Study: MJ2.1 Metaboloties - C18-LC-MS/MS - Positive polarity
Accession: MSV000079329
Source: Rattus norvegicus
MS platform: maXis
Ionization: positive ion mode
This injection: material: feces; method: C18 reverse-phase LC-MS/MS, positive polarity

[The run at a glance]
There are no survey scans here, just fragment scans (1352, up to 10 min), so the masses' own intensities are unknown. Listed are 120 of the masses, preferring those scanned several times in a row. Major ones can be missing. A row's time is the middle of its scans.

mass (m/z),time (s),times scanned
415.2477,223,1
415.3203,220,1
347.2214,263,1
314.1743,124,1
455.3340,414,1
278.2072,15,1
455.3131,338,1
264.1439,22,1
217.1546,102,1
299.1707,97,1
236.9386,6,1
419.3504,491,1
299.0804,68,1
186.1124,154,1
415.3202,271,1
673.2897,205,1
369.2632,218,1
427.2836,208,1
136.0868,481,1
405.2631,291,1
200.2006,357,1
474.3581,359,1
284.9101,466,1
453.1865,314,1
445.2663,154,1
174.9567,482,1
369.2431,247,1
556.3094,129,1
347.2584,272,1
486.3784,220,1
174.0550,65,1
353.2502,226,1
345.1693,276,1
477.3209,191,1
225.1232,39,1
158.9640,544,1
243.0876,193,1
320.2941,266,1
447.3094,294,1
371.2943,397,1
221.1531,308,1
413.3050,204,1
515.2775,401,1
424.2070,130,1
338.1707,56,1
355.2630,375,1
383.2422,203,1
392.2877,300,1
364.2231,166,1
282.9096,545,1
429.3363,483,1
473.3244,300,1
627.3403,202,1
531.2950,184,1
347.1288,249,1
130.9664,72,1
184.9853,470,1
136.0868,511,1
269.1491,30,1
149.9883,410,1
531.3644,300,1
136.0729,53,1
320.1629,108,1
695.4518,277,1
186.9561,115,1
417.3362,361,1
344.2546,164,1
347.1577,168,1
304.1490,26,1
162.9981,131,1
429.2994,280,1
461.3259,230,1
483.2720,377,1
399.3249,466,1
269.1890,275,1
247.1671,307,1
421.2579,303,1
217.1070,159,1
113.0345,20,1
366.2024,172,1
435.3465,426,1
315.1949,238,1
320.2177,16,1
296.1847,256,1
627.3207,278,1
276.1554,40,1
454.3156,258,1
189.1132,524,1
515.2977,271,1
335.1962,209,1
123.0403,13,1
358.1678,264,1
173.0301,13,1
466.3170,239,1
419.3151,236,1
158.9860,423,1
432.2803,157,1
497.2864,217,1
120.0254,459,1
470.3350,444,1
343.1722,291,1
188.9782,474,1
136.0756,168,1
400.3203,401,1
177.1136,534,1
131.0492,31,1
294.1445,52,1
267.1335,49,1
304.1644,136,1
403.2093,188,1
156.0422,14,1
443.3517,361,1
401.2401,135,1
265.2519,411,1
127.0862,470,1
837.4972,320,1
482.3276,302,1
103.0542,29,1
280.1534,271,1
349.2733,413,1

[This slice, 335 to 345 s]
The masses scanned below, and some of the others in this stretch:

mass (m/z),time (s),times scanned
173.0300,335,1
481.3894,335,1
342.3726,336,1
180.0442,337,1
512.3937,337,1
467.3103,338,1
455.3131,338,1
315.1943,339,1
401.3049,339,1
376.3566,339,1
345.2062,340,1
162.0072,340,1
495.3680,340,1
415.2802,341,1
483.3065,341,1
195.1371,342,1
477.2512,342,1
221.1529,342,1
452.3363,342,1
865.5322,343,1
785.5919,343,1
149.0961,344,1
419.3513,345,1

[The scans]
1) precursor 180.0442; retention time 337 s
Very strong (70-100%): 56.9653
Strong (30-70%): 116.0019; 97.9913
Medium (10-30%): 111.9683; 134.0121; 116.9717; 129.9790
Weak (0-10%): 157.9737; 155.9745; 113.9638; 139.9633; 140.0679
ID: Reads as calcium adduct ion (CaC6H10N3O+). (p = 0.52)

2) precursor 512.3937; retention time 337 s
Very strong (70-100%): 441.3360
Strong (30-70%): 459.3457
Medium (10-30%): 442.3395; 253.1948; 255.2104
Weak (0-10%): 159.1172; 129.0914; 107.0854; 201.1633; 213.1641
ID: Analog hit: trihydroxycholestanoic acid | CC(CCCC(C)C1CCC2C3C(O)CC4CC(O)CCC4(C)C3CC(O)C12C)C(=O)O | [M+NH4]+ | delta +44.0262 | +C2H4O. So [M+NH4]+ of C29H50O6. The scaffold is a hypothesis.
Peak assignments: 107.0854 C8H11+; 159.1172 C12H15+; 201.1633 C15H21+; 213.1641 C16H21+; 253.1948 C19H25+; 255.2104 C19H27+; 441.3360 C29H45O3+; 459.3457 C29H47O4+

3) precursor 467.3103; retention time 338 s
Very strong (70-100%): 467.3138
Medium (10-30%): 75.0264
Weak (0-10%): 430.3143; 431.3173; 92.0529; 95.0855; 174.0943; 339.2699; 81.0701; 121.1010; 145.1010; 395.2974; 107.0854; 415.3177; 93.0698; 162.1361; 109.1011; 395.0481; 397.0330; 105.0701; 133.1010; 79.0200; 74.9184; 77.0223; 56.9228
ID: Best ion formula, uncertain: C28H44NaO4+. Another ion of the same compound would help confirm this.

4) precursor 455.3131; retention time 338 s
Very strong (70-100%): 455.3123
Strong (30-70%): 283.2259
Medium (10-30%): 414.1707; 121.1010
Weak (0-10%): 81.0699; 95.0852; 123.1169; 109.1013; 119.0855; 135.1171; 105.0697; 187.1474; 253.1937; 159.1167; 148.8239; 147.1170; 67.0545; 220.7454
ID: Best ion formula, uncertain: C27H44NaO4+. A better scan would help confirm this. (p = 0.83).
Peak assignments: 67.0545 C5H7+; 81.0699 C6H9+; 95.0852 C7H11+; 105.0697 C8H9+; 109.1013 C8H13+; 119.0855 C9H11+; 121.1010 C9H13+; 123.1169 C9H15+; 135.1171 C10H15+; 147.1170 C11H15+; 159.1167 C12H15+; 187.1474 C14H19+; 455.3123 C27H44NaO4+ (precursor)

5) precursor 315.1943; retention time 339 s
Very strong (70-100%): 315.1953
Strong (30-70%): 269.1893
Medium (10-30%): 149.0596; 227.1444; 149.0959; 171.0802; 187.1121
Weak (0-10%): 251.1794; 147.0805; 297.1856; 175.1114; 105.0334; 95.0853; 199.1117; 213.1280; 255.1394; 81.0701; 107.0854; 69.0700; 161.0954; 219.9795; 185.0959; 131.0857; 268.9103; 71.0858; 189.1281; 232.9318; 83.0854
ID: Ion formula C20H27O3+; adduct and structure open. (p = 1.00).
Peak assignments: 69.0700 C5H9+; 71.0858 C5H11+; 81.0701 C6H9+; 83.0854 C6H11+; 95.0853 C7H11+; 105.0334 C7H5O+; 107.0854 C8H11+; 131.0857 C10H11+; 147.0805 C10H11O+; 149.0596 C9H9O2+; 149.0959 C10H13O+; 161.0954 C11H13O+; 171.0802 C12H11O+; 175.1114 C12H15O+; 185.0959 C13H13O+; 187.1121 C13H15O+; 189.1281 C13H17O+; 199.1117 C14H15O+; 213.1280 C15H17O+; 251.1794 C19H23+; 255.1394 C17H19O2+; 269.1893 C19H25O+; 297.1856 C20H25O2+; 315.1953 C20H27O3+ (precursor)

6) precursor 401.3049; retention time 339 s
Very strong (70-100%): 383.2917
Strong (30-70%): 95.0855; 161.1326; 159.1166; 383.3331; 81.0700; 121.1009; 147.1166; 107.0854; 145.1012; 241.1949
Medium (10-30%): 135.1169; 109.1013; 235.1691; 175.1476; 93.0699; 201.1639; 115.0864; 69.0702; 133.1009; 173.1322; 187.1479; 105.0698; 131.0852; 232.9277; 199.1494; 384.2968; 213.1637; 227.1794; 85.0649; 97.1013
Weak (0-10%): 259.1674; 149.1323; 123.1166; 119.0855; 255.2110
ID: Ion formula C26H41O3+; adduct and structure open. (p = 1.00).
Peak assignments: 69.0702 C5H9+; 81.0700 C6H9+; 85.0649 C5H9O+; 93.0699 C7H9+; 95.0855 C7H11+; 97.1013 C7H13+; 105.0698 C8H9+; 107.0854 C8H11+; 109.1013 C8H13+; 119.0855 C9H11+; 121.1009 C9H13+; 123.1166 C9H15+; 131.0852 C10H11+; 133.1009 C10H13+; 135.1169 C10H15+; 145.1012 C11H13+; 147.1166 C11H15+; 149.1323 C11H17+; 159.1166 C12H15+; 161.1326 C12H17+; 173.1322 C13H17+; 175.1476 C13H19+; 187.1479 C14H19+; 201.1639 C15H21+; 213.1637 C16H21+; 227.1794 C17H23+; 235.1691 C15H23O2+; 241.1949 C18H25+; 255.2110 C19H27+
Possible structures (probability): Inecalcitol, CC(CC#CC(C)(C)O)C1CCC2C(=CC=C3CC(O)CC(O)C3)CCCC21C as [M+H]+ 0.11; Dihomoavicholic acid, CC(CCCCC(=O)O)C1C(O)CC2C3C(O)CC4CC(O)CCC4(C)C3CCC21C as [M+H-2H2O]+ 0.06; CC(CCCCC(=O)O)C1CCC2C3C(O)C(O)C4CC(O)CCC4(C)C3CCC12C as [M+H-2H2O]+ 0.05; something else 0.78

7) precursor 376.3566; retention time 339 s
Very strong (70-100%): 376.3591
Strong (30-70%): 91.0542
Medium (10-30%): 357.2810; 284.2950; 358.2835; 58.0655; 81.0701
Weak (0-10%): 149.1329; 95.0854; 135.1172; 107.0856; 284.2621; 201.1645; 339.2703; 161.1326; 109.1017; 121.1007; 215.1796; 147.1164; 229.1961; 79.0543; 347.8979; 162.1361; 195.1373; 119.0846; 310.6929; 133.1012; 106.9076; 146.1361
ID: Ion formula C25H46NO+; adduct and structure open. (p = 0.98).
Peak assignments: 58.0655 C3H8N+; 79.0543 C6H7+; 81.0701 C6H9+; 91.0542 C7H7+; 95.0854 C7H11+; 107.0856 C8H11+; 109.1017 C8H13+; 119.0846 C9H11+; 121.1007 C9H13+; 133.1012 C10H13+; 135.1172 C10H15+; 147.1164 C11H15+; 149.1329 C11H17+; 161.1326 C12H17+; 201.1645 C15H21+; 284.2950 C18H38NO+; 376.3591 C25H46NO+ (precursor)

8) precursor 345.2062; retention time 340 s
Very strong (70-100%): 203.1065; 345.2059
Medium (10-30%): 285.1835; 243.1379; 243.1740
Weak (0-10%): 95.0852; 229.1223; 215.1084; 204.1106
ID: C21H29O4+; most likely C21H28O4 as [M+H]+. No structure assigned. (p = 0.98). Likely class: Prenol lipids.
Peak assignments: 95.0852 C7H11+; 203.1065 C13H15O2+; 229.1223 C15H17O2+; 243.1379 C16H19O2+; 243.1740 C17H23O+; 285.1835 C19H25O2+; 345.2059 C21H29O4+ (precursor)
Possible structures for C21H28O4 [M+H]+ (probability): COC(=O)C1(C)CCCC2(C)c3cc(O)c(C(C)C)cc3C(=O)CC12 0.13; COC(=O)C1(C)CCCC2(C)c3cc(OC)c(C(C)=O)cc3CCC12 0.10; COC(=O)C1(C)CCCC2(C)c3ccc(C(C)C)cc3OC(=O)CC12 0.05; something else 0.72

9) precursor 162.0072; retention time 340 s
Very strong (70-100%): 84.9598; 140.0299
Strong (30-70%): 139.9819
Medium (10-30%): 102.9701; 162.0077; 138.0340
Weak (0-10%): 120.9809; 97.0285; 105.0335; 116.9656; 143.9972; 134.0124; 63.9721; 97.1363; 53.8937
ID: Likely inorganic or metal-containing ion. (p = 0.80)

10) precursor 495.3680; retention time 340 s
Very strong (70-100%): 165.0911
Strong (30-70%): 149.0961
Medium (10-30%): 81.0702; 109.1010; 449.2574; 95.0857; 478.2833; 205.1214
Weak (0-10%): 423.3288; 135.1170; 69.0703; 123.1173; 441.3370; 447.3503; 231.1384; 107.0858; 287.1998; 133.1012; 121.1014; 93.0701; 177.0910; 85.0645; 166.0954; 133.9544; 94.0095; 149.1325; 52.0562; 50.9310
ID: C29H51O6+; most likely C29H50O6 as [M+H]+. No structure assigned. (p = 0.94).
Peak assignments: 69.0703 C5H9+; 81.0702 C6H9+; 85.0645 C5H9O+; 93.0701 C7H9+; 95.0857 C7H11+; 107.0858 C8H11+; 109.1010 C8H13+; 121.1014 C9H13+; 123.1173 C9H15+; 133.1012 C10H13+; 135.1170 C10H15+; 149.0961 C10H13O+; 149.1325 C11H17+; 165.0911 C10H13O2+; 177.0910 C11H13O2+; 205.1214 C13H17O2+; 231.1384 C15H19O2+; 441.3370 C29H45O3+

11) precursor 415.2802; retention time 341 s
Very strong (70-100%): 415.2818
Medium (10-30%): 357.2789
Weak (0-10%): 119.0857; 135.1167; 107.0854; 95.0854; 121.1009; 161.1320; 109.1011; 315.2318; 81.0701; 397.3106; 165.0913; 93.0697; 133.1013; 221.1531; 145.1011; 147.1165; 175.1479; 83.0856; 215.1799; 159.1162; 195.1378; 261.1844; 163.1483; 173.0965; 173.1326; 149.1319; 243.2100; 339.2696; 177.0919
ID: [M+Na]+ of C24H40O4; probably ChenoDeoxyCholic acid, CC(CCC(=O)O)C1CCC2C3C(O)CC4CC(O)CCC4(C)C3CCC12C or a near isomer. (p = 0.82). Likely class: Steroids and steroid derivatives.
Peak assignments: 81.0701 C6H9+; 83.0856 C6H11+; 93.0697 C7H9+; 95.0854 C7H11+; 107.0854 C8H11+; 109.1011 C8H13+; 119.0857 C9H11+; 121.1009 C9H13+; 133.1013 C10H13+; 135.1167 C10H15+; 145.1011 C11H13+; 147.1165 C11H15+; 149.1319 C11H17+; 159.1162 C12H15+; 161.1320 C12H17+; 163.1483 C12H19+; 165.0913 C10H13O2+; 173.0965 C12H13O+; 173.1326 C13H17+; 175.1479 C13H19+; 177.0919 C11H13O2+; 195.1378 C12H19O2+; 215.1799 C16H23+; 221.1531 C14H21O2+; 243.2100 C18H27+; 261.1844 C17H25O2+; 315.2318 C21H31O2+; 339.2696 C24H35O+; 357.2789 C24H37O2+; 415.2818 C24H40NaO4+ (precursor)

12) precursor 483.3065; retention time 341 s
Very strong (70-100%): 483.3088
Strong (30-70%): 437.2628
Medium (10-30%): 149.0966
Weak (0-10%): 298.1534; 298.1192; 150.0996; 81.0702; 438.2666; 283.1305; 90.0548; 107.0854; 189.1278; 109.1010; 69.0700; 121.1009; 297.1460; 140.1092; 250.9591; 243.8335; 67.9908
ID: Best ion formula, uncertain: C28H44NaO5+. Another ion of the same compound would help confirm this.

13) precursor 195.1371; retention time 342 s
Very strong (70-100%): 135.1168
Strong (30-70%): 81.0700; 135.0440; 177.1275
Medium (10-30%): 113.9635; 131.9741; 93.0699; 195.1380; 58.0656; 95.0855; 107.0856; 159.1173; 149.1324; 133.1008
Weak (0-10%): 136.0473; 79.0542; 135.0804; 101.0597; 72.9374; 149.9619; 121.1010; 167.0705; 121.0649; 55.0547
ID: C12H19O2+; most likely C12H18O2 as [M+H]+. No structure assigned. (p = 0.95).
Peak assignments: 55.0547 C4H7+; 79.0542 C6H7+; 81.0700 C6H9+; 93.0699 C7H9+; 95.0855 C7H11+; 101.0597 C5H9O2+; 107.0856 C8H11+; 121.0649 C8H9O+; 121.1010 C9H13+; 133.1008 C10H13+; 135.0804 C9H11O+; 135.1168 C10H15+; 149.1324 C11H17+; 159.1173 C12H15+; 177.1275 C12H17O+; 195.1380 C12H19O2+ (precursor)

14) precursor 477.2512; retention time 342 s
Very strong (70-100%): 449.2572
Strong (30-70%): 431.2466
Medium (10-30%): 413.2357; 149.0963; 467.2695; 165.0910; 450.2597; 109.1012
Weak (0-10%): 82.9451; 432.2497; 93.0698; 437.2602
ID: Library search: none. Formula candidates: C32H33N2O2+, score 0.18. Mass differences fit CO to 449.2572, CH2O2 to 431.2466, CH2O2 + H2O to 413.2357. Low-mass fragments fit 149.0963 C10H13O+, 109.1012 C8H13+, 93.0698 C7H9+.

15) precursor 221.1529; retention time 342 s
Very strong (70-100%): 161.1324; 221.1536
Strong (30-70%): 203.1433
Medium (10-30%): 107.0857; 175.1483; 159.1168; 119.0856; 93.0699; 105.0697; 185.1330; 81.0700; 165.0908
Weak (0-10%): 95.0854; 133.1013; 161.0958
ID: C14H21O2+; most likely C14H20O2 as [M+H]+. No structure assigned. (p = 0.86).
Peak assignments: 81.0700 C6H9+; 93.0699 C7H9+; 95.0854 C7H11+; 105.0697 C8H9+; 107.0857 C8H11+; 119.0856 C9H11+; 133.1013 C10H13+; 159.1168 C12H15+; 161.0958 C11H13O+; 161.1324 C12H17+; 165.0908 C10H13O2+; 175.1483 C13H19+; 185.1330 C14H17+; 203.1433 C14H19O+; 221.1536 C14H21O2+ (precursor)

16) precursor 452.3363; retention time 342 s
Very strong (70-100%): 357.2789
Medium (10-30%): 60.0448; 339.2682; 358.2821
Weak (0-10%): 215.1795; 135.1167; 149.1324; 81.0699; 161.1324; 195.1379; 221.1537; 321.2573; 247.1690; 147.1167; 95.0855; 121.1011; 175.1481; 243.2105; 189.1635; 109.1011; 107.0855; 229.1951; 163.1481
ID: C26H46NO5+; most likely C26H42O5 as [M+NH4]+. No structure assigned. (p = 0.93). Likely class: Steroids and steroid derivatives.
Peak assignments: 81.0699 C6H9+; 95.0855 C7H11+; 107.0855 C8H11+; 109.1011 C8H13+; 121.1011 C9H13+; 135.1167 C10H15+; 147.1167 C11H15+; 149.1324 C11H17+; 161.1324 C12H17+; 163.1481 C12H19+; 175.1481 C13H19+; 189.1635 C14H21+; 195.1379 C12H19O2+; 215.1795 C16H23+; 221.1537 C14H21O2+; 229.1951 C17H25+; 243.2105 C18H27+; 247.1690 C16H23O2+; 321.2573 C24H33+; 339.2682 C24H35O+; 357.2789 C24H37O2+
Possible structures for C26H42O5 [M+NH4]+ (probability): CC(=O)OC1CC2CC(O)CCC2(C)C2CCC3(C)C(C(C)CCC(=O)O)CCC3C12 0.11; CC(=O)OC1CCC2(C)C(CCC3C2CC(O)C2(C)C(C(C)CCC(=O)O)CCC32)C1 0.10; CC(=O)OC1CCC2(C)C(C1)CC(O)C1C2CCC2(C)C(C(C)CCC(=O)O)CCC12 0.09; CC(=O)OC1CC2C(CCC3CC(O)CCC32C)C2CCC(C(C)CCC(=O)O)C12C 0.05; something else 0.65

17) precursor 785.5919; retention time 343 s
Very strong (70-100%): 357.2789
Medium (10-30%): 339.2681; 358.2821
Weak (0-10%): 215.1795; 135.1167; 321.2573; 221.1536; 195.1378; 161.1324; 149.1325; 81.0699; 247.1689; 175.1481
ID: Comes out with scan 11, and the two masses fit one molecule, C24H40O4, as [M+Na]+ there and [2M+H]+ here. So this ion is probably C48H81O8+.
Peak assignments: 81.0699 C6H9+; 135.1167 C10H15+; 149.1325 C11H17+; 161.1324 C12H17+; 175.1481 C13H19+; 195.1378 C12H19O2+; 215.1795 C16H23+; 221.1536 C14H21O2+; 247.1689 C16H23O2+; 321.2573 C24H33+; 339.2681 C24H35O+; 357.2789 C24H37O2+

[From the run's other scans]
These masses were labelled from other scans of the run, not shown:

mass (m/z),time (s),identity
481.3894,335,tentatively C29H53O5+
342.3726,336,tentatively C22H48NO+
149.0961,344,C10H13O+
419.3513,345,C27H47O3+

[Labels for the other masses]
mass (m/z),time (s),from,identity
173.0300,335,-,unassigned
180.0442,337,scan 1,probably a calcium adduct ion
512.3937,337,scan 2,probably C29H50O6 [M+NH4]+
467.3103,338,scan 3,tentatively C28H44NaO4+
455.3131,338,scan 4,tentatively C27H44NaO4+
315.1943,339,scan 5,C20H27O3+
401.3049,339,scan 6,C26H41O3+
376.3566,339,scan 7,C25H46NO+
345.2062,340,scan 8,probably C21H28O4 [M+H]+
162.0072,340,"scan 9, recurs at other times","probably an inorganic or metal-containing ion (perhaps background, or a peak's tail)"
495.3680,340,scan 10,probably C29H50O6 [M+H]+
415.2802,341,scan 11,"likely ChenoDeoxyCholic acid or an isomer, C24H40O4 [M+Na]+"
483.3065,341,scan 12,tentatively C28H44NaO5+
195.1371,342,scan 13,probably C12H18O2 [M+H]+
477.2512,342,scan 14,unassigned
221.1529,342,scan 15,probably C14H20O2 [M+H]+
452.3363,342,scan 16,probably C26H42O5 [M+NH4]+
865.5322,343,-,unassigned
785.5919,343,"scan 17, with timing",probably [2M+H]+ of the molecule that gives 415.2802 (likely ChenoDeoxyCholic acid or an isomer)

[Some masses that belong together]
- At 341 s, 2 masses probably come from one molecule, likely ChenoDeoxyCholic acid or an isomer (C24H40O4): 415.2802 [M+Na]+ and 785.5919 [2M+H]+.